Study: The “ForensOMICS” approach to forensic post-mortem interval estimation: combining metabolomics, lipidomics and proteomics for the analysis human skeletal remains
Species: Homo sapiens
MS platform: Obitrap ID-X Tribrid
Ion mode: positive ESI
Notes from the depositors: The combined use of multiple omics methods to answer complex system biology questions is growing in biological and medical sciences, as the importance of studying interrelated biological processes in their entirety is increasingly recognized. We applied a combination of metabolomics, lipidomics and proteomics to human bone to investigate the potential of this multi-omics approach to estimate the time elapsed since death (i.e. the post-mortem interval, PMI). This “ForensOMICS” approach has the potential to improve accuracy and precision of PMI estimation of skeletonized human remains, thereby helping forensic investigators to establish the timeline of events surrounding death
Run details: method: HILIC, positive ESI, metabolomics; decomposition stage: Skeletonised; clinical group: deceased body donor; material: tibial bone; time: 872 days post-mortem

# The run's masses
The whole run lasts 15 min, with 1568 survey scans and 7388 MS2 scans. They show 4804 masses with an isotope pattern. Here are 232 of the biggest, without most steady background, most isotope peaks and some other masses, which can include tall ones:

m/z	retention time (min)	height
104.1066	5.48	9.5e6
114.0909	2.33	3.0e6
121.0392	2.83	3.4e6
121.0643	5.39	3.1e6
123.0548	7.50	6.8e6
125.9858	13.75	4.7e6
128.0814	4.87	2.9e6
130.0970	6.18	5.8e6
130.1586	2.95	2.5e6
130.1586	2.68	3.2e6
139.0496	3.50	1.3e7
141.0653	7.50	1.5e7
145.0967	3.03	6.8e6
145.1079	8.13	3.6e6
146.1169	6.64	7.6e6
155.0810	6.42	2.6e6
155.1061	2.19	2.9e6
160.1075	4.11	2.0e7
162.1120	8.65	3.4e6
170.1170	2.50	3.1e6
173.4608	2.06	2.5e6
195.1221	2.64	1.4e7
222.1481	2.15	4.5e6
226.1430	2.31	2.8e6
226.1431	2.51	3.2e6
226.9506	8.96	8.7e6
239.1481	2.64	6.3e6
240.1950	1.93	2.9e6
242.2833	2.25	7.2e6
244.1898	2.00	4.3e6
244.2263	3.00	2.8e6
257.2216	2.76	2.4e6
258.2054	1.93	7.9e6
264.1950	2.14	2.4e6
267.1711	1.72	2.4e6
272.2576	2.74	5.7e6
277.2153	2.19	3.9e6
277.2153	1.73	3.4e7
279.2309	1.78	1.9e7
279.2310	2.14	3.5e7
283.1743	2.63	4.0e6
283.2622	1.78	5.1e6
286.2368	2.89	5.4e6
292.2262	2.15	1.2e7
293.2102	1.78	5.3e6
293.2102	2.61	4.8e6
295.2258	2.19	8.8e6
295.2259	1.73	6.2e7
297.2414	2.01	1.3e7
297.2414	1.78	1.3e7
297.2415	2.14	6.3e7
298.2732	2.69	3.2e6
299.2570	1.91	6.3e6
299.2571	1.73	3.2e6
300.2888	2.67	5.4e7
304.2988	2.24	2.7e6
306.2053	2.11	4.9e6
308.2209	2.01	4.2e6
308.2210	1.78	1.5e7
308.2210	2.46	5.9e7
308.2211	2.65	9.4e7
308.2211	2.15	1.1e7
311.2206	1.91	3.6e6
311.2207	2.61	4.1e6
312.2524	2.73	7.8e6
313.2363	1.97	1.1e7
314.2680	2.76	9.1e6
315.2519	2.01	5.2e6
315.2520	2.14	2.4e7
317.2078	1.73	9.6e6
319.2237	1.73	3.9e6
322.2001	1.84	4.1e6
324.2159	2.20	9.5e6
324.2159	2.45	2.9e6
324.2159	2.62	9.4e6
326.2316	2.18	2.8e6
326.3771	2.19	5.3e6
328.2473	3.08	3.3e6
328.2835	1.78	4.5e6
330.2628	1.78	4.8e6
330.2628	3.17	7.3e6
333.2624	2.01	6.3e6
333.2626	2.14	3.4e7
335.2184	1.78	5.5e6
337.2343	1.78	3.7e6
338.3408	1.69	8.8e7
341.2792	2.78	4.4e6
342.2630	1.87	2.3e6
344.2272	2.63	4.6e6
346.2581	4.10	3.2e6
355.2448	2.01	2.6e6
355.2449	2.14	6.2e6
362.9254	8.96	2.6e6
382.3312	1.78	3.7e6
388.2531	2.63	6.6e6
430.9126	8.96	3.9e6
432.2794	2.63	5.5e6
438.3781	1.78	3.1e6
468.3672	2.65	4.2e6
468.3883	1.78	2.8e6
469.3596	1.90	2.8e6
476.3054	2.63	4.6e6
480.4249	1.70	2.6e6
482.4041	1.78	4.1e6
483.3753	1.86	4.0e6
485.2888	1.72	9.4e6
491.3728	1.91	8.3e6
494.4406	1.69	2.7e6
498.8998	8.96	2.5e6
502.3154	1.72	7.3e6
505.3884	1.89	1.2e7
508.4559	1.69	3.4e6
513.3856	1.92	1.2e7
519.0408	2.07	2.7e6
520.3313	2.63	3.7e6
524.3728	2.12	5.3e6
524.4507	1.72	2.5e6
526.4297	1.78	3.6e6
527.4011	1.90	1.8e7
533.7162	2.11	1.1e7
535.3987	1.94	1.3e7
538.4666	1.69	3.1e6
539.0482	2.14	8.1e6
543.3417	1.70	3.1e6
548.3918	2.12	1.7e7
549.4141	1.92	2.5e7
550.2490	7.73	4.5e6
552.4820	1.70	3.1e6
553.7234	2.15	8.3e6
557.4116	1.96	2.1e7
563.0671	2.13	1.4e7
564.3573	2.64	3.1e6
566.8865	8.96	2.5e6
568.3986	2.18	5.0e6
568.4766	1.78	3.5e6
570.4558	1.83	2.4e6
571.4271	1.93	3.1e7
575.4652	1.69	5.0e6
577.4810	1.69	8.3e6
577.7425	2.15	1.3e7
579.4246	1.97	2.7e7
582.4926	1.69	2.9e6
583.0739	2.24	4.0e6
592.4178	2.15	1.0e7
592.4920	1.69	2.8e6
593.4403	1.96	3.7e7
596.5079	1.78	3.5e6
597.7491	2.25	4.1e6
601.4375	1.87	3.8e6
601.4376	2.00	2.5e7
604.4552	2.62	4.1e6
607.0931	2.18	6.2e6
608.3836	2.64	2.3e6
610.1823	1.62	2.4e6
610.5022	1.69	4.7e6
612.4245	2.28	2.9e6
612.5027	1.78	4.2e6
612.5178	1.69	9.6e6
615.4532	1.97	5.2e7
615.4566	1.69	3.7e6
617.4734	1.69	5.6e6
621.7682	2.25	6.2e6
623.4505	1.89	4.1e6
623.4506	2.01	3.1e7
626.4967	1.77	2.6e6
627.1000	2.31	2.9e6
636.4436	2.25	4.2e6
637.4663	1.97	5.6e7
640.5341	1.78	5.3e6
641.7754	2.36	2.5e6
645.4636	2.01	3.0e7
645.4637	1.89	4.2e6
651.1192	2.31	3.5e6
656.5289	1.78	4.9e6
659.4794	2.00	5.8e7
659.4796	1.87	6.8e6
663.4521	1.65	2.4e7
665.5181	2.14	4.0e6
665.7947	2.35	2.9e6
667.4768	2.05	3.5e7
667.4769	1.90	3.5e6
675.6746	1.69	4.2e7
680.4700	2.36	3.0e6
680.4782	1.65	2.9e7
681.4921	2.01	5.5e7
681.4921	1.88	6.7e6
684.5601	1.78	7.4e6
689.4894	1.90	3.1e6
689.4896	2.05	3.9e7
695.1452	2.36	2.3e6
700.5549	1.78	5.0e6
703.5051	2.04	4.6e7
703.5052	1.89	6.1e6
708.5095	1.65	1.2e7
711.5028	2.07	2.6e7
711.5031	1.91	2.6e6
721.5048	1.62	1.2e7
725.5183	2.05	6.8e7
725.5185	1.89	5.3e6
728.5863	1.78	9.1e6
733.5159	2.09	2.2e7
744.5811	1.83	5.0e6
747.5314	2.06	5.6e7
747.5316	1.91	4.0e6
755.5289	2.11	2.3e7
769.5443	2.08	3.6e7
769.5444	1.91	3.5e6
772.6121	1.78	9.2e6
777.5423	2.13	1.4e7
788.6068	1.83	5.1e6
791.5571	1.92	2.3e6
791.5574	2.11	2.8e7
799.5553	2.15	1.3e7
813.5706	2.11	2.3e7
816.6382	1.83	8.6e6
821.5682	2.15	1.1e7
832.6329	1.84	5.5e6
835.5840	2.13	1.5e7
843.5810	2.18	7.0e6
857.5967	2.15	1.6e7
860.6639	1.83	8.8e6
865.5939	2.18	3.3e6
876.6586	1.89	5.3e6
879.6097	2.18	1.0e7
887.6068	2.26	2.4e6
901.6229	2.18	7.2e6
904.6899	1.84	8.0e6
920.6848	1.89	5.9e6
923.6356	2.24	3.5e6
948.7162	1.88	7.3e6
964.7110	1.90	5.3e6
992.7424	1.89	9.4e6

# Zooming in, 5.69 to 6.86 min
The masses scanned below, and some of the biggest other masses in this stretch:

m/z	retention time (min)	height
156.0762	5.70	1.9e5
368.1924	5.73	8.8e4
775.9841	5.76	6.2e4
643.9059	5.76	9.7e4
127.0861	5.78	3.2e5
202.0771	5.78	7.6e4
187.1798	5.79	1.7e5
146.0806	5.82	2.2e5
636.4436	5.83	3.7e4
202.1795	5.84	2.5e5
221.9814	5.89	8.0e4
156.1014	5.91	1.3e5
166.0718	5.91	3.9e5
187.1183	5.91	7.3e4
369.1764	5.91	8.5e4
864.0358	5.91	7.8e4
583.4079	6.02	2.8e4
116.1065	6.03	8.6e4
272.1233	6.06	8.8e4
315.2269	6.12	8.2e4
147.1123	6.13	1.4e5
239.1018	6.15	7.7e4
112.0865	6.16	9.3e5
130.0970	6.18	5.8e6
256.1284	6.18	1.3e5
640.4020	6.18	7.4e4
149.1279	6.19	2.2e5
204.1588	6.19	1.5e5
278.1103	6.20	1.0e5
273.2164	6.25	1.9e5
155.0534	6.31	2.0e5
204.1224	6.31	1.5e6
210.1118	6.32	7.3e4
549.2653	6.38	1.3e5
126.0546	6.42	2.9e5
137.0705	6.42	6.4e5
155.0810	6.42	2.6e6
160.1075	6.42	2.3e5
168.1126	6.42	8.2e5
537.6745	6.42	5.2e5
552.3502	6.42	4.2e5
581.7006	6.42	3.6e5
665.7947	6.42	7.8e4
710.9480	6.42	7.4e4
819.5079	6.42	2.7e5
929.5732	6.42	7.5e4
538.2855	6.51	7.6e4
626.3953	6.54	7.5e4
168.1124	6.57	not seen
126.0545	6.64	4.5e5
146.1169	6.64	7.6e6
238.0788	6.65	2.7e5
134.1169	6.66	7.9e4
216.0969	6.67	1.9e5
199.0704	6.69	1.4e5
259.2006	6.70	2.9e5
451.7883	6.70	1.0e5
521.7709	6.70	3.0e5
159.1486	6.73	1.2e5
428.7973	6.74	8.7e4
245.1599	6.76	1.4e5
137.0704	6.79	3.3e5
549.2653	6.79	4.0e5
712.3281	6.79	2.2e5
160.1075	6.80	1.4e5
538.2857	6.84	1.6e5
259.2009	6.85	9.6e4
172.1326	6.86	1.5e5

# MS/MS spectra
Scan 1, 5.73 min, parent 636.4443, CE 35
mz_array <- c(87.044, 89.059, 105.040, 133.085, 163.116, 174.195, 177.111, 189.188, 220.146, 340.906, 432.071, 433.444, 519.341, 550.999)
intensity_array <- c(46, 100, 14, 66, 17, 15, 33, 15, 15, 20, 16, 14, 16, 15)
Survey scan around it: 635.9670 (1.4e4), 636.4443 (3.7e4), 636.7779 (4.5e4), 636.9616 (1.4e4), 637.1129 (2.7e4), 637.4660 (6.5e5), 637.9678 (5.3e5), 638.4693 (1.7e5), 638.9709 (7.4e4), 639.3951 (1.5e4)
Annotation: Ion formula probably C36H62NO8+. This scan alone may not settle the call. The spectrum may be mixed.
Annotated peaks:
  m/z 87.044 C4H7O2+
  m/z 220.146 C14H20O2+•

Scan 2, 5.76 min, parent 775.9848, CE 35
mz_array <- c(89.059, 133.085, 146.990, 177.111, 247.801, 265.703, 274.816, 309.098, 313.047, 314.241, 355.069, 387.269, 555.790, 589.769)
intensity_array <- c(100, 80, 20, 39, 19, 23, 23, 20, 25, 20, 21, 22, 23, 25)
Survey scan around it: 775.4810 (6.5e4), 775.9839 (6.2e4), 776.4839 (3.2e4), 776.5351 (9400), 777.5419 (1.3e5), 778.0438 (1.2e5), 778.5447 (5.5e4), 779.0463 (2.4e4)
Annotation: No annotation. The spectrum may be mixed.

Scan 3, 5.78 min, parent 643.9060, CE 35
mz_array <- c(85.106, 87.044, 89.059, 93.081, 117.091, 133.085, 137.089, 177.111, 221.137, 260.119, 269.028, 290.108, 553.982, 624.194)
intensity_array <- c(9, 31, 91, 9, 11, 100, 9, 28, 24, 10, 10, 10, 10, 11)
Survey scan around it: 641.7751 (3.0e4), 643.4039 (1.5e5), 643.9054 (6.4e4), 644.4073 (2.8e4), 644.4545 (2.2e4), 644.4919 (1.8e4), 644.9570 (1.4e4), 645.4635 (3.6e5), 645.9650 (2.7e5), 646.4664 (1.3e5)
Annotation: Unassigned. The spectrum may be mixed.

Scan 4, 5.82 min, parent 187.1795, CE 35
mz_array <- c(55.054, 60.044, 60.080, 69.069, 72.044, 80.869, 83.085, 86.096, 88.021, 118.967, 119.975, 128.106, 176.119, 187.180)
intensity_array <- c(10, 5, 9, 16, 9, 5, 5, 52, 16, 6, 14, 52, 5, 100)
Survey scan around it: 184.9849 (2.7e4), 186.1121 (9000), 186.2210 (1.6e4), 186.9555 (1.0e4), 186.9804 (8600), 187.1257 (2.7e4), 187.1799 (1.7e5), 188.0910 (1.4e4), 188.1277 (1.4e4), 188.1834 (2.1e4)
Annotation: Ion C10H23N2O+, likely [M]+ of C10H23N2O; structure open.
Annotated peaks:
  m/z 55.054 C4H7+ (loss of C6H16N2O)
  m/z 60.044 C2H6NO+ (loss of C8H17N)
  m/z 60.080 C3H10N+ (loss of C7H13NO)
  m/z 69.069 C5H9+ (loss of C5H14N2O)
  m/z 72.044 C3H6NO+ (loss of C7H17N)
  m/z 83.085 C6H11+ (loss of C4H12N2O)
  m/z 86.096 C5H12N+ (loss of C5H11NO)
  m/z 128.106 C7H14NO+ (loss of C3H9N)
  m/z 187.180 C10H23N2O+ precursor
Chance of each structure for C10H23N2O [M]+:
  36% 5-acetamidopentyl(trimethyl)azanium, CC(=O)NCCCCC[N+](C)(C)C
  64% something else

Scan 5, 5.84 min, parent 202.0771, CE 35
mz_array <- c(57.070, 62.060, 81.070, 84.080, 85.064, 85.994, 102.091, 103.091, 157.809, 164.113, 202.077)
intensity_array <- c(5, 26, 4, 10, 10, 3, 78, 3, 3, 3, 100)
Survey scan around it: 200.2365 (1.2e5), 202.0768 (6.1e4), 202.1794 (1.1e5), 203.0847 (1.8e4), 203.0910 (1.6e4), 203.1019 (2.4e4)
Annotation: Unknown. The spectrum may be mixed.

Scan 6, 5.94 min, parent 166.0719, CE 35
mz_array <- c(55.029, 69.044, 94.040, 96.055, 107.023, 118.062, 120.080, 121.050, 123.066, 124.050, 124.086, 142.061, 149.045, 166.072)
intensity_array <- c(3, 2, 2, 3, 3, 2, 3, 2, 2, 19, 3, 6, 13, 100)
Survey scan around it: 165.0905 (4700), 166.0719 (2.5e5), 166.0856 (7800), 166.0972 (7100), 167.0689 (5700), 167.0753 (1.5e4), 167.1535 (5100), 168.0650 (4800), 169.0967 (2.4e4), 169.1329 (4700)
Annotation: Tentative: 7-MeG (C6H7N5O, [M+H]+), Cn1cnc2[nH]c(=N)nc(O)c21, or a close isomer.
Annotated peaks:
  m/z 55.029 C2H3N2+ (loss of C4H5N3O)
  m/z 69.044 C3H5N2+ (loss of C3H3N3O)
  m/z 94.040 C4H4N3+ (loss of C2H4N2O)
  m/z 96.055 C4H6N3+ (loss of C2H2N2O)
  m/z 107.023 C5H3N2O+ (loss of CH5N3)
  m/z 121.050 C5H5N4+ (loss of CH3NO)
  m/z 123.066 C5H7N4+ (loss of HNCO)
  m/z 124.050 C5H6N3O+ (loss of CH2N2)
  m/z 149.045 C6H5N4O+ (loss of NH3)
  m/z 166.072 C6H8N5O+ precursor

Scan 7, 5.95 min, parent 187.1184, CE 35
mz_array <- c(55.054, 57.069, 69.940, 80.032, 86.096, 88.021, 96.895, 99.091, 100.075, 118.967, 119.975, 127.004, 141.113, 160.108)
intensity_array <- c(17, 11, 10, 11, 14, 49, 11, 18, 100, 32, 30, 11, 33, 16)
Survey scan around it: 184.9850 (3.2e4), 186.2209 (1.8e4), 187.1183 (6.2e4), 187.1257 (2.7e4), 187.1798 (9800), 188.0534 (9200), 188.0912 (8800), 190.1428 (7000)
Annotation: Ion formula probably C7H15N4O2+. The call may need more than this one scan.
Annotated peaks:
  m/z 55.054 C4H7+ (loss of C3H8N4O2)
  m/z 57.069 C4H9+ (loss of C3H6N4O2)
  m/z 86.096 C5H12N+ (loss of C2H3N3O2)
  m/z 99.091 C5H11N2+ (loss of C2H4N2O2)
  m/z 100.075 C5H10NO+ (loss of C2H5N3O)
  m/z 141.113 C6H13N4+ (loss of CH2O2)
  m/z 160.108 C6H14N3O2+ (loss of HCN)

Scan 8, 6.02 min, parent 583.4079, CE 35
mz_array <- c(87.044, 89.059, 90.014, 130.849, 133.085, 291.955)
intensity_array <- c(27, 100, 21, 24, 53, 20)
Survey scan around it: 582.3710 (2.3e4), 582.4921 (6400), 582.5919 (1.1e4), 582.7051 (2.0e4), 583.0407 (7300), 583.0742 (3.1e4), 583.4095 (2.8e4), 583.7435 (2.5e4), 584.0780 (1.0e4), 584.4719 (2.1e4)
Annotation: Unknown. The spectrum may be mixed.

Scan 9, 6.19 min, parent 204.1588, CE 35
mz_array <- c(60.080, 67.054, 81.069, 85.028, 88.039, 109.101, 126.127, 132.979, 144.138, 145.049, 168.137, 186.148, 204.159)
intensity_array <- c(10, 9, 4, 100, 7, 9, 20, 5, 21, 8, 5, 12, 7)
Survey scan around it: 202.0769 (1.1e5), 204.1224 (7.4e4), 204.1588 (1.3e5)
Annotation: Composition C10H22NO3+; not identified further.
Annotated peaks:
  m/z 60.080 C3H10N+ (loss of C7H12O3)
  m/z 67.054 C5H7+
  m/z 81.069 C6H9+
  m/z 85.028 C4H5O2+
  m/z 88.039 C3H6NO2+ (loss of C7H16O)
  m/z 109.101 C8H13+
  m/z 126.127 C8H16N+ (loss of C2H6O3)
  m/z 144.138 C8H18NO+ (loss of C2H4O2)
  m/z 168.137 C10H18NO+ (loss of 2 H2O)
  m/z 186.148 C10H20NO2+ (loss of H2O)
  m/z 204.159 C10H22NO3+ precursor

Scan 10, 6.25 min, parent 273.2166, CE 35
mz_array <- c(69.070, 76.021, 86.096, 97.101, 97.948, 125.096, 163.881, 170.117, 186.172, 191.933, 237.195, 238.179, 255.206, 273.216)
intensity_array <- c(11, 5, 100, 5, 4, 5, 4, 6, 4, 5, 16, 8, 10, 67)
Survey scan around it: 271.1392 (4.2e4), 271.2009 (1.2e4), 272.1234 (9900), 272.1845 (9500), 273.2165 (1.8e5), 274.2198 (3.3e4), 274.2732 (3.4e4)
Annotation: Ion C14H29N2O3+, likely [M+H]+ of C14H28N2O3; structure open.
Annotated peaks:
  m/z 69.070 C5H9+
  m/z 86.096 C5H12N+ (loss of C9H17NO3)
  m/z 97.101 C7H13+ (loss of C7H16N2O3)
  m/z 125.096 C8H13O+ (loss of C6H16N2O2)
  m/z 170.117 C9H16NO2+ (loss of C5H13NO)
  m/z 237.195 C14H25N2O+ (loss of 2 H2O)
  m/z 238.179 C14H24NO2+ (loss of H2O + NH3)
  m/z 255.206 C14H27N2O2+ (loss of H2O)
  m/z 273.216 C14H29N2O3+ precursor
Chance of each structure for C14H28N2O3 [M+H]+:
  20% NCCCCCNC(=O)CCCCCCCC(=O)O (in silico)
  80% something else

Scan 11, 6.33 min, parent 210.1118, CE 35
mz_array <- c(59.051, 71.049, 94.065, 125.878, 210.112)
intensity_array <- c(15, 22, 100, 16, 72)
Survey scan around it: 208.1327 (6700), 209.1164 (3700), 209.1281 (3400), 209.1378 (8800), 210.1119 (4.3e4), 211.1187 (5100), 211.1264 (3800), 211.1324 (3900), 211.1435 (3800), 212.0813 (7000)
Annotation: Ion C11H16NO3+, likely [M+H]+ of C11H15NO3; structure open.
Annotated peaks:
  m/z 71.049 C4H7O+ (loss of C7H9NO2)
  m/z 94.065 C6H8N+ (loss of C5H8O3)
  m/z 210.112 C11H16NO3+ precursor

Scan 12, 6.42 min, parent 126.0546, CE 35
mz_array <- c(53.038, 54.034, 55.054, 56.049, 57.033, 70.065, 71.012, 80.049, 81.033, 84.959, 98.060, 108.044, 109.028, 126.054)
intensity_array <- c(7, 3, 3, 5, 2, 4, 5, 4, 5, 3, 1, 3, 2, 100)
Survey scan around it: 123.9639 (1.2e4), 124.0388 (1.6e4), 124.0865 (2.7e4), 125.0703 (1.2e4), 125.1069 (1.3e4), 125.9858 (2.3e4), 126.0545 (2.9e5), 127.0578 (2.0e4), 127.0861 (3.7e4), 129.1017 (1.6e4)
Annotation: Ion C6H8NO2+, likely [M+H]+ of C6H7NO2; structure open.
Annotated peaks:
  m/z 53.038 C4H5+ (loss of C2H3NO2)
  m/z 54.034 C3H4N+ (loss of C3H4O2)
  m/z 55.054 C4H7+ (loss of C2HNO2)
  m/z 56.049 C3H6N+ (loss of C3H2O2)
  m/z 57.033 C3H5O+ (loss of C3H3NO)
  m/z 70.065 C4H8N+ (loss of C2O2)
  m/z 71.012 C3H3O2+ (loss of C3H5N)
  m/z 80.049 C5H6N+ (loss of CH2O2)
  m/z 81.033 C5H5O+ (loss of CH3NO)
  m/z 98.060 C5H8NO+ (loss of CO)
  m/z 108.044 C6H6NO+ (loss of H2O)
  m/z 109.028 C6H5O2+ (loss of NH3)
  m/z 126.054 C6H8NO2+ precursor
Chance of each structure for C6H7NO2 [M+H]+:
  6% 2-methyl-4H-1,4-oxazepin-5-one, CC1=CNC(=O)C=CO1
  4% Cc1occc(=O)c1N (in silico)
  3% Cc1c(N)occc1=O (in silico)
  87% something else

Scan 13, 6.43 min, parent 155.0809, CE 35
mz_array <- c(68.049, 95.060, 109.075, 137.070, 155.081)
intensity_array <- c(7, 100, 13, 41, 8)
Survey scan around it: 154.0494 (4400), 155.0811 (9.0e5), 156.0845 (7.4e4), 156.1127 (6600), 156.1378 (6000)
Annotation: Ion C7H11N2O2+, likely [M+H]+ of C7H10N2O2; structure open.
Annotated peaks:
  m/z 68.049 C4H6N+ (loss of C3H5NO2)
  m/z 95.060 C5H7N2+ (loss of C2H4O2)
  m/z 109.075 C6H9N2+ (loss of CH2O2)
  m/z 137.070 C7H9N2O+ (loss of H2O)
  m/z 155.081 C7H11N2O2+ precursor
Chance of each structure for C7H10N2O2 [M+H]+:
  23% 3-(1-methylimidazol-4-yl)propanoic acid, Cn1cnc(CCC(=O)O)c1
  77% something else

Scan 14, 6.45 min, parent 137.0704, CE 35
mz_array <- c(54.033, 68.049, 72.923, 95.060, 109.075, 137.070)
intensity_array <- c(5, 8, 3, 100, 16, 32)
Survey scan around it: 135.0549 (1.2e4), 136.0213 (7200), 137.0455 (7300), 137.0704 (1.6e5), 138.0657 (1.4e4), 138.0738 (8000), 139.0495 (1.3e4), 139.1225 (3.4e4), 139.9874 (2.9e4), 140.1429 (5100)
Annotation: Comes out with scan 13, and together they fit one molecule, C7H10N2O2, as [M+H]+ there and [M+H-H2O]+ here. That would make the ion C7H9N2O+.
Annotated peaks:
  m/z 54.033 C3H4N+ (loss of C4H5NO)
  m/z 68.049 C4H6N+ (loss of C3H3NO)
  m/z 95.060 C5H7N2+ (loss of C2H2O)
  m/z 109.075 C6H9N2+ (loss of CO)
  m/z 137.070 C7H9N2O+ precursor

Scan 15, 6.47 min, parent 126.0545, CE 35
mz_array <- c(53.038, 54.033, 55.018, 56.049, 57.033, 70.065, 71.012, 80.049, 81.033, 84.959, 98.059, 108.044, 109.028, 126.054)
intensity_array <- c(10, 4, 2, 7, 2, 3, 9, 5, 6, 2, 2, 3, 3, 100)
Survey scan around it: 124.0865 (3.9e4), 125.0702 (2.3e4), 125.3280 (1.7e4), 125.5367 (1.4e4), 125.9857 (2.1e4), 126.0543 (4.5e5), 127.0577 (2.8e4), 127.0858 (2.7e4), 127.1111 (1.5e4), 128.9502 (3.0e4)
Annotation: Ion C6H8NO2+, likely [M+H]+ of C6H7NO2; structure open.
Annotated peaks:
  m/z 53.038 C4H5+ (loss of C2H3NO2)
  m/z 54.033 C3H4N+ (loss of C3H4O2)
  m/z 55.018 C3H3O+ (loss of C3H5NO)
  m/z 56.049 C3H6N+ (loss of C3H2O2)
  m/z 57.033 C3H5O+ (loss of C3H3NO)
  m/z 70.065 C4H8N+ (loss of C2O2)
  m/z 71.012 C3H3O2+ (loss of C3H5N)
  m/z 80.049 C5H6N+ (loss of CH2O2)
  m/z 81.033 C5H5O+ (loss of CH3NO)
  m/z 98.059 C5H8NO+ (loss of CO)
  m/z 108.044 C6H6NO+ (loss of H2O)
  m/z 109.028 C6H5O2+ (loss of NH3)
  m/z 126.054 C6H8NO2+ precursor
Chance of each structure for C6H7NO2 [M+H]+:
  6% 2-methyl-4H-1,4-oxazepin-5-one, CC1=CNC(=O)C=CO1
  4% Cc1occc(=O)c1N (in silico)
  3% Cc1c(N)occc1=O (in silico)
  87% something else

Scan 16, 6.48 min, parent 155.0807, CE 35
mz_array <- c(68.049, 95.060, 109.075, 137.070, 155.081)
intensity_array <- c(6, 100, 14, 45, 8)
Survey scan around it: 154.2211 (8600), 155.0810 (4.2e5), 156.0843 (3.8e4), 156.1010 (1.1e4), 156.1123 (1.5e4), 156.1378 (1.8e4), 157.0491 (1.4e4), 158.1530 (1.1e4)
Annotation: Ion C7H11N2O2+, likely [M+H]+ of C7H10N2O2; structure open.
Annotated peaks:
  m/z 68.049 C4H6N+ (loss of C3H5NO2)
  m/z 95.060 C5H7N2+ (loss of C2H4O2)
  m/z 109.075 C6H9N2+ (loss of CH2O2)
  m/z 137.070 C7H9N2O+ (loss of H2O)
  m/z 155.081 C7H11N2O2+ precursor
Chance of each structure for C7H10N2O2 [M+H]+:
  23% 3-(1-methylimidazol-4-yl)propanoic acid, Cn1cnc(CCC(=O)O)c1
  77% something else

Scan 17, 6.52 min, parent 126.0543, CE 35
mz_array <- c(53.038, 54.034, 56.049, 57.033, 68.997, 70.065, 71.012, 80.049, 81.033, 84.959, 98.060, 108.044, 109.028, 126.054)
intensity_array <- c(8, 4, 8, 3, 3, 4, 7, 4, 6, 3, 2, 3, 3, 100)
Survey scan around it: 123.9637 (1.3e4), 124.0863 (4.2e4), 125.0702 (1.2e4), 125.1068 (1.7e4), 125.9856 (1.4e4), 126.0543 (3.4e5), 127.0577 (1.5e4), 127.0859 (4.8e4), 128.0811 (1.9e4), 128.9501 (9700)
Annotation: Ion C6H8NO2+, likely [M+H]+ of C6H7NO2; structure open.
Annotated peaks:
  m/z 53.038 C4H5+ (loss of C2H3NO2)
  m/z 54.034 C3H4N+ (loss of C3H4O2)
  m/z 56.049 C3H6N+ (loss of C3H2O2)
  m/z 57.033 C3H5O+ (loss of C3H3NO)
  m/z 68.997 C3HO2+ (loss of C3H7N)
  m/z 70.065 C4H8N+ (loss of C2O2)
  m/z 71.012 C3H3O2+ (loss of C3H5N)
  m/z 80.049 C5H6N+ (loss of CH2O2)
  m/z 81.033 C5H5O+ (loss of CH3NO)
  m/z 98.060 C5H8NO+ (loss of CO)
  m/z 108.044 C6H6NO+ (loss of H2O)
  m/z 109.028 C6H5O2+ (loss of NH3)
  m/z 126.054 C6H8NO2+ precursor
Chance of each structure for C6H7NO2 [M+H]+:
  6% 2-methyl-4H-1,4-oxazepin-5-one, CC1=CNC(=O)C=CO1
  4% Cc1occc(=O)c1N (in silico)
  3% Cc1c(N)occc1=O (in silico)
  87% something else

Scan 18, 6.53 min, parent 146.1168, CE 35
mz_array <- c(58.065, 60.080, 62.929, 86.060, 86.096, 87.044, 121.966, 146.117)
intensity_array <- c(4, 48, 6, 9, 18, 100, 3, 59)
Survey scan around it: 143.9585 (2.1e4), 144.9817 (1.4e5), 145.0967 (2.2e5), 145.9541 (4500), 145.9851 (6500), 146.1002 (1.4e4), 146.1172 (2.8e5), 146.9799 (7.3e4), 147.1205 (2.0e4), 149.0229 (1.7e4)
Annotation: Composition C7H16NO2+; not identified further.
Annotated peaks:
  m/z 58.065 C3H8N+ (loss of C4H8O2)
  m/z 60.080 C3H10N+ (loss of C4H6O2)
  m/z 86.060 C4H8NO+ (loss of C3H8O)
  m/z 86.096 C5H12N+ (loss of C2H4O2)
  m/z 87.044 C4H7O2+ (loss of C3H9N)
  m/z 146.117 C7H16NO2+ precursor

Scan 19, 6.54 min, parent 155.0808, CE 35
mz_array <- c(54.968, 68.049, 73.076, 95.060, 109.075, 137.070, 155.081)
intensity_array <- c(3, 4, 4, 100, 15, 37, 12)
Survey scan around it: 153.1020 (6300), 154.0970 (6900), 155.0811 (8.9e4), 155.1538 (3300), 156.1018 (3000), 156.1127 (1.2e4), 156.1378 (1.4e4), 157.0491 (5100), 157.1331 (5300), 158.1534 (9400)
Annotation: Ion C7H11N2O2+, likely [M+H]+ of C7H10N2O2; structure open.
Annotated peaks:
  m/z 68.049 C4H6N+ (loss of C3H5NO2)
  m/z 73.076 C3H9N2+ (loss of C4H2O2)
  m/z 95.060 C5H7N2+ (loss of C2H4O2)
  m/z 109.075 C6H9N2+ (loss of CH2O2)
  m/z 137.070 C7H9N2O+ (loss of H2O)
  m/z 155.081 C7H11N2O2+ precursor
Chance of each structure for C7H10N2O2 [M+H]+:
  23% 3-(1-methylimidazol-4-yl)propanoic acid, Cn1cnc(CCC(=O)O)c1
  77% something else

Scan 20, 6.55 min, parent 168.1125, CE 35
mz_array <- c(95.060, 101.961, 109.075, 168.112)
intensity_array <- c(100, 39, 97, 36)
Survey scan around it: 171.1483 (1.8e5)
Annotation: Ion C8H14N3O+, likely [M+H]+ of C8H13N3O; structure open.
Annotated peaks:
  m/z 95.060 C5H7N2+ (loss of C3H7NO)
  m/z 109.075 C6H9N2+ (loss of C2H5NO)
  m/z 168.112 C8H14N3O+ precursor
Chance of each structure for C8H13N3O [M+H]+:
  7% CC(=O)NN=C1C=CN(C)CC1 (in silico)
  6% N-methyl-3-(1-methylpyrazol-4-yl)propanamide, CNC(=O)CCc1cnn(C)c1
  87% something else

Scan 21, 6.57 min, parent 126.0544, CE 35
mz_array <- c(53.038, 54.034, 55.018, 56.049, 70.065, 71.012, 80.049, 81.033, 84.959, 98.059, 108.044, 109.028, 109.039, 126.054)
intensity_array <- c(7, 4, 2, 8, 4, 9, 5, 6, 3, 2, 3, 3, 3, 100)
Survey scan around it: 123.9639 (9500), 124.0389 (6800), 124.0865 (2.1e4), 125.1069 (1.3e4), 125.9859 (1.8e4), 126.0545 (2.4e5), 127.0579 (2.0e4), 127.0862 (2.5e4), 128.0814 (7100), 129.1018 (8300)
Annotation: Ion C6H8NO2+, likely [M+H]+ of C6H7NO2; structure open.
Annotated peaks:
  m/z 53.038 C4H5+ (loss of C2H3NO2)
  m/z 54.034 C3H4N+ (loss of C3H4O2)
  m/z 55.018 C3H3O+ (loss of C3H5NO)
  m/z 56.049 C3H6N+ (loss of C3H2O2)
  m/z 70.065 C4H8N+ (loss of C2O2)
  m/z 71.012 C3H3O2+ (loss of C3H5N)
  m/z 80.049 C5H6N+ (loss of CH2O2)
  m/z 81.033 C5H5O+ (loss of CH3NO)
  m/z 98.059 C5H8NO+ (loss of CO)
  m/z 108.044 C6H6NO+ (loss of H2O)
  m/z 109.028 C6H5O2+ (loss of NH3)
  m/z 126.054 C6H8NO2+ precursor
Chance of each structure for C6H7NO2 [M+H]+:
  6% 2-methyl-4H-1,4-oxazepin-5-one, CC1=CNC(=O)C=CO1
  4% Cc1occc(=O)c1N (in silico)
  3% Cc1c(N)occc1=O (in silico)
  87% something else

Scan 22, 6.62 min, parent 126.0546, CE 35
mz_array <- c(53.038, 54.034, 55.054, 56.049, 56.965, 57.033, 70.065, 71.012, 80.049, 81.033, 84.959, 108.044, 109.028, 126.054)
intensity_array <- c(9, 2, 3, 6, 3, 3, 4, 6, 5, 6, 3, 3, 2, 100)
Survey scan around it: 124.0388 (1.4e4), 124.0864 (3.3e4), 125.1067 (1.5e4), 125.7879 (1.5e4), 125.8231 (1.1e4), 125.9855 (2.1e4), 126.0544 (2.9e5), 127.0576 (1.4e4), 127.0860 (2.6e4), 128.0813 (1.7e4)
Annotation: Ion C6H8NO2+, likely [M+H]+ of C6H7NO2; structure open.
Annotated peaks:
  m/z 53.038 C4H5+ (loss of C2H3NO2)
  m/z 54.034 C3H4N+ (loss of C3H4O2)
  m/z 55.054 C4H7+ (loss of C2HNO2)
  m/z 56.049 C3H6N+ (loss of C3H2O2)
  m/z 57.033 C3H5O+ (loss of C3H3NO)
  m/z 70.065 C4H8N+ (loss of C2O2)
  m/z 71.012 C3H3O2+ (loss of C3H5N)
  m/z 80.049 C5H6N+ (loss of CH2O2)
  m/z 81.033 C5H5O+ (loss of CH3NO)
  m/z 108.044 C6H6NO+ (loss of H2O)
  m/z 109.028 C6H5O2+ (loss of NH3)
  m/z 126.054 C6H8NO2+ precursor
Chance of each structure for C6H7NO2 [M+H]+:
  6% 2-methyl-4H-1,4-oxazepin-5-one, CC1=CNC(=O)C=CO1
  4% Cc1occc(=O)c1N (in silico)
  3% Cc1c(N)occc1=O (in silico)
  87% something else

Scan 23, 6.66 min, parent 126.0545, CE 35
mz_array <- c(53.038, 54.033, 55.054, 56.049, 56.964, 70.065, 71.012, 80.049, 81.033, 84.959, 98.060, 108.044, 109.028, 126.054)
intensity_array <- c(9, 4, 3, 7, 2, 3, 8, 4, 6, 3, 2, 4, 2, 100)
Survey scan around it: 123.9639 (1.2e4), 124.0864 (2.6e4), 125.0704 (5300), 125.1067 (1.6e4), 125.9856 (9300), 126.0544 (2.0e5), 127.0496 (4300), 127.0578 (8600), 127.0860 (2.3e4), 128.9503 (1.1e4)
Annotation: Ion C6H8NO2+, likely [M+H]+ of C6H7NO2; structure open.
Annotated peaks:
  m/z 53.038 C4H5+ (loss of C2H3NO2)
  m/z 54.033 C3H4N+ (loss of C3H4O2)
  m/z 55.054 C4H7+ (loss of C2HNO2)
  m/z 56.049 C3H6N+ (loss of C3H2O2)
  m/z 70.065 C4H8N+ (loss of C2O2)
  m/z 71.012 C3H3O2+ (loss of C3H5N)
  m/z 80.049 C5H6N+ (loss of CH2O2)
  m/z 81.033 C5H5O+ (loss of CH3NO)
  m/z 98.060 C5H8NO+ (loss of CO)
  m/z 108.044 C6H6NO+ (loss of H2O)
  m/z 109.028 C6H5O2+ (loss of NH3)
  m/z 126.054 C6H8NO2+ precursor
Chance of each structure for C6H7NO2 [M+H]+:
  6% 2-methyl-4H-1,4-oxazepin-5-one, CC1=CNC(=O)C=CO1
  4% Cc1occc(=O)c1N (in silico)
  3% Cc1c(N)occc1=O (in silico)
  87% something else

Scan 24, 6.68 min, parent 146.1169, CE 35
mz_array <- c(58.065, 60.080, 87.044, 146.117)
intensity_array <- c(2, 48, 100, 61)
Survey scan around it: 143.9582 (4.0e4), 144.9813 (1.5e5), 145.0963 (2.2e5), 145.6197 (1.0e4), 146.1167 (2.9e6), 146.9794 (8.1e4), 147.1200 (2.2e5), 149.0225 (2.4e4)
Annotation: Tentatively Deoxycarnitine, C[N+](C)(C)CCCC(=O)O (C7H16NO2, [M]+).
Annotated peaks:
  m/z 60.080 C3H10N+ (loss of C4H6O2)
  m/z 87.044 C4H7O2+ (loss of C3H9N)
  m/z 146.117 C7H16NO2+ precursor
Chance of each structure for C7H16NO2 [M]+:
  67% Deoxycarnitine, C[N+](C)(C)CCCC(=O)O
  16% Acetylcholine, CC(=O)OCC[N+](C)(C)C
  17% something else

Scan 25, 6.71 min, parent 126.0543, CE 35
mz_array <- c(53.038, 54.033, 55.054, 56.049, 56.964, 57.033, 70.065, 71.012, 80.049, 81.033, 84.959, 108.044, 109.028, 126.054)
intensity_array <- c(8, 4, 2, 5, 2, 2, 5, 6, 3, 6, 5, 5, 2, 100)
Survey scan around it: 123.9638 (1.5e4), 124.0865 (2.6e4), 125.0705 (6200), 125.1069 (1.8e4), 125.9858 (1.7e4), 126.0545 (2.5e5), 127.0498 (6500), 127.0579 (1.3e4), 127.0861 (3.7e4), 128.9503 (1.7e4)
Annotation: Ion C6H8NO2+, likely [M+H]+ of C6H7NO2; structure open.
Annotated peaks:
  m/z 53.038 C4H5+ (loss of C2H3NO2)
  m/z 54.033 C3H4N+ (loss of C3H4O2)
  m/z 55.054 C4H7+ (loss of C2HNO2)
  m/z 56.049 C3H6N+ (loss of C3H2O2)
  m/z 57.033 C3H5O+ (loss of C3H3NO)
  m/z 70.065 C4H8N+ (loss of C2O2)
  m/z 71.012 C3H3O2+ (loss of C3H5N)
  m/z 80.049 C5H6N+ (loss of CH2O2)
  m/z 81.033 C5H5O+ (loss of CH3NO)
  m/z 108.044 C6H6NO+ (loss of H2O)
  m/z 109.028 C6H5O2+ (loss of NH3)
  m/z 126.054 C6H8NO2+ precursor
Chance of each structure for C6H7NO2 [M+H]+:
  6% 2-methyl-4H-1,4-oxazepin-5-one, CC1=CNC(=O)C=CO1
  4% Cc1occc(=O)c1N (in silico)
  3% Cc1c(N)occc1=O (in silico)
  87% something else

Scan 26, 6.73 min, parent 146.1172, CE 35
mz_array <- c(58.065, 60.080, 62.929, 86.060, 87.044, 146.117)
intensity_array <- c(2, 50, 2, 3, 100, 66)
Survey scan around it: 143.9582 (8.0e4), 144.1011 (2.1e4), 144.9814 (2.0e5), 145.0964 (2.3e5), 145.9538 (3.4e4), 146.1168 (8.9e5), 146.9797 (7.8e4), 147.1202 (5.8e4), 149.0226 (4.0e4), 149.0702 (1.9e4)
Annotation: Composition C7H16NO2+; not identified further.
Annotated peaks:
  m/z 60.080 C3H10N+ (loss of C4H6O2)
  m/z 87.044 C4H7O2+ (loss of C3H9N)
  m/z 146.117 C7H16NO2+ precursor

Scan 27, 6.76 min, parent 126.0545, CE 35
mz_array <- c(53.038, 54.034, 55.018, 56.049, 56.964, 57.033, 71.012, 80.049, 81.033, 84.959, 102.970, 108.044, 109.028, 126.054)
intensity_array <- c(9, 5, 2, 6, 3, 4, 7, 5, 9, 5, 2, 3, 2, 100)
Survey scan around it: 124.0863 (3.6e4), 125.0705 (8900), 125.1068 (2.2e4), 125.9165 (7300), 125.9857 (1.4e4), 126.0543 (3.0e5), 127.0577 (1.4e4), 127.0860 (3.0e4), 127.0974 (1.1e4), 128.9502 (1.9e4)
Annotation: Ion C6H8NO2+, likely [M+H]+ of C6H7NO2; structure open.
Annotated peaks:
  m/z 53.038 C4H5+ (loss of C2H3NO2)
  m/z 54.034 C3H4N+ (loss of C3H4O2)
  m/z 55.018 C3H3O+ (loss of C3H5NO)
  m/z 56.049 C3H6N+ (loss of C3H2O2)
  m/z 57.033 C3H5O+ (loss of C3H3NO)
  m/z 71.012 C3H3O2+ (loss of C3H5N)
  m/z 80.049 C5H6N+ (loss of CH2O2)
  m/z 81.033 C5H5O+ (loss of CH3NO)
  m/z 108.044 C6H6NO+ (loss of H2O)
  m/z 109.028 C6H5O2+ (loss of NH3)
  m/z 126.054 C6H8NO2+ precursor
Chance of each structure for C6H7NO2 [M+H]+:
  6% 2-methyl-4H-1,4-oxazepin-5-one, CC1=CNC(=O)C=CO1
  4% Cc1occc(=O)c1N (in silico)
  3% Cc1c(N)occc1=O (in silico)
  87% something else

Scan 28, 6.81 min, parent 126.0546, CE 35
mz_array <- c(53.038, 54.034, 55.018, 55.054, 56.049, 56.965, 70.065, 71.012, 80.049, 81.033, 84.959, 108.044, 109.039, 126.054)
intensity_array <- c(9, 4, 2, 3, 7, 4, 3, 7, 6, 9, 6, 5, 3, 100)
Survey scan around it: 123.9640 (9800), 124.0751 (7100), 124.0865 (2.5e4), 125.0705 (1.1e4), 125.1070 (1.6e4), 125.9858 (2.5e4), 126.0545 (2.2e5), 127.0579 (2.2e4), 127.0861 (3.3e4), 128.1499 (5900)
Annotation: Ion C6H8NO2+, likely [M+H]+ of C6H7NO2; structure open.
Annotated peaks:
  m/z 53.038 C4H5+ (loss of C2H3NO2)
  m/z 54.034 C3H4N+ (loss of C3H4O2)
  m/z 55.018 C3H3O+ (loss of C3H5NO)
  m/z 55.054 C4H7+ (loss of C2HNO2)
  m/z 56.049 C3H6N+ (loss of C3H2O2)
  m/z 70.065 C4H8N+ (loss of C2O2)
  m/z 71.012 C3H3O2+ (loss of C3H5N)
  m/z 80.049 C5H6N+ (loss of CH2O2)
  m/z 81.033 C5H5O+ (loss of CH3NO)
  m/z 108.044 C6H6NO+ (loss of H2O)
  m/z 126.054 C6H8NO2+ precursor
Chance of each structure for C6H7NO2 [M+H]+:
  6% 2-methyl-4H-1,4-oxazepin-5-one, CC1=CNC(=O)C=CO1
  4% Cc1occc(=O)c1N (in silico)
  3% Cc1c(N)occc1=O (in silico)
  87% something else

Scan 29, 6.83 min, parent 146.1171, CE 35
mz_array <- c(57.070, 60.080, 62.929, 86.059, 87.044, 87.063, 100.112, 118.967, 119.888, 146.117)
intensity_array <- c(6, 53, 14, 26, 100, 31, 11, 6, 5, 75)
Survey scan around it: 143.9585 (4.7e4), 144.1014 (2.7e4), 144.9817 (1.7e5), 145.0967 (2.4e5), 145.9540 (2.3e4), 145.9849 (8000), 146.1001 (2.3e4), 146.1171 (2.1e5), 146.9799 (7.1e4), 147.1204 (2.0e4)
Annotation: Composition C7H16NO2+; not identified further.
Annotated peaks:
  m/z 57.070 C4H9+ (loss of C3H7NO2)
  m/z 60.080 C3H10N+ (loss of C4H6O2)
  m/z 86.059 C4H8NO+ (loss of C3H8O)
  m/z 87.044 C4H7O2+ (loss of C3H9N)
  m/z 100.112 C6H14N+ (loss of CH2O2)
  m/z 146.117 C7H16NO2+ precursor

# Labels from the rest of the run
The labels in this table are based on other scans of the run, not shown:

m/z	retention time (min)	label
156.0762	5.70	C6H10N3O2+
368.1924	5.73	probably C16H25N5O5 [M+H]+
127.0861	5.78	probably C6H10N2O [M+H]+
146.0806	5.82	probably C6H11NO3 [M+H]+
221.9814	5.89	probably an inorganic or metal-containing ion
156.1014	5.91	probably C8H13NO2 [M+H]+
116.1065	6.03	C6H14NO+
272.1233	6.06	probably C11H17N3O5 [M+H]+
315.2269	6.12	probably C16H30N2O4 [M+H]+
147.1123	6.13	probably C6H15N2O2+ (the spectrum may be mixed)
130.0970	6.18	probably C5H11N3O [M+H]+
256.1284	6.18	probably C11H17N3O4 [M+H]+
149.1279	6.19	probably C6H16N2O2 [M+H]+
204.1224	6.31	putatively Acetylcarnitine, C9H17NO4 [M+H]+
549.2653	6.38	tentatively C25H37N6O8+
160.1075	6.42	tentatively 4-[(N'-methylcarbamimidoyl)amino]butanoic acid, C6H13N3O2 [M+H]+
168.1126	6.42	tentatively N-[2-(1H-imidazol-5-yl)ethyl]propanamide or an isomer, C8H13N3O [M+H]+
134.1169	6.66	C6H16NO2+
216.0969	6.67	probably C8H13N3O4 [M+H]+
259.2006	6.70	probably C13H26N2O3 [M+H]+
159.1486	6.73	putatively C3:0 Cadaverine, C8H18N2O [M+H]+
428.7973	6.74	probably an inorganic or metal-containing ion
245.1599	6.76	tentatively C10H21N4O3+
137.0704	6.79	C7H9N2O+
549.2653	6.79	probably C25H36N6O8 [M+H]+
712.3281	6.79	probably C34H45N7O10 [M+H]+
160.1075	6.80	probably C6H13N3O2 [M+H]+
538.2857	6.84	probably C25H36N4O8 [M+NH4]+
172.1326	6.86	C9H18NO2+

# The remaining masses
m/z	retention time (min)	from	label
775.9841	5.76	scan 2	not assigned
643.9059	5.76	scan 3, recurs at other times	not assigned (perhaps background, or a peak's tail)
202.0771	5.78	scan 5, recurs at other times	not assigned (perhaps background, or a peak's tail)
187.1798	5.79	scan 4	probably C10H23N2O [M]+
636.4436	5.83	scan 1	tentatively C36H62NO8+ (the spectrum may be mixed)
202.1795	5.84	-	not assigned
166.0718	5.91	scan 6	tentatively 7-MeG or an isomer, C6H7N5O [M+H]+
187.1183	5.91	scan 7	tentatively C7H15N4O2+
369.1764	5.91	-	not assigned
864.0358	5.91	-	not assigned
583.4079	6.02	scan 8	not assigned
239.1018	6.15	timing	probably [M+H-NH3]+ of the molecule that gives 256.1284 (C11H17N3O4)
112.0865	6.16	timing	probably [M+H-H2O]+ of the molecule that gives 130.0970 (C5H11N3O)
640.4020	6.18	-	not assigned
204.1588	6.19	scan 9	C10H22NO3+
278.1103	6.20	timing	probably [M+Na]+ of the molecule that gives 256.1284 (C11H17N3O4)
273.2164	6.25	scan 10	probably C14H28N2O3 [M+H]+
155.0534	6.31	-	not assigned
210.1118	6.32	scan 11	probably C11H15NO3 [M+H]+
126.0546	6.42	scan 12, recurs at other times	probably C6H7NO2 [M+H]+ (perhaps background, or a peak's tail)
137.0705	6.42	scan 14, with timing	probably [M+H-H2O]+ of the molecule that gives 155.0810 (C7H10N2O2)
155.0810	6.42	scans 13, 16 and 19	probably C7H10N2O2 [M+H]+
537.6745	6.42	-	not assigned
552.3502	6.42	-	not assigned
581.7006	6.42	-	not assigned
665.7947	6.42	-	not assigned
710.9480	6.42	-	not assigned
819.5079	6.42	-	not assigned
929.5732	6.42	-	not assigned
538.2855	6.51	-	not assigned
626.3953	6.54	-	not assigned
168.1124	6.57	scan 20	probably C8H13N3O [M+H]+ (not in the survey scan, so doubtful)
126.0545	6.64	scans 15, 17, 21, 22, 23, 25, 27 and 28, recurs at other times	probably C6H7NO2 [M+H]+ (perhaps background, or a peak's tail)
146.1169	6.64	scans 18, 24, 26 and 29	tentatively Deoxycarnitine, C7H16NO2 [M]+
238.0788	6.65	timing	probably [M+Na]+ of the molecule that gives 216.0969 (C8H13N3O4)
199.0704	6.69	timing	probably [M+H-NH3]+ of the molecule that gives 216.0969 (C8H13N3O4)
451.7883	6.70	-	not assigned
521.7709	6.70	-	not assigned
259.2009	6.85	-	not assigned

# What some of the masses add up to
- At 6.18 min, 2 masses probably come from one molecule, C5H11N3O: 130.0970 [M+H]+ and 112.0865 [M+H-H2O]+.
- At 6.18 min, 3 masses probably come from one molecule, C11H17N3O4: 256.1284 [M+H]+, 278.1103 [M+Na]+ and 239.1018 [M+H-NH3]+.
- At 6.42 min, 2 masses probably come from one molecule, C7H10N2O2: 155.0810 [M+H]+ and 137.0705 [M+H-H2O]+.
- At 6.67 min, 3 masses probably come from one molecule, C8H13N3O4: 216.0969 [M+H]+, 238.0788 [M+Na]+ and 199.0704 [M+H-NH3]+.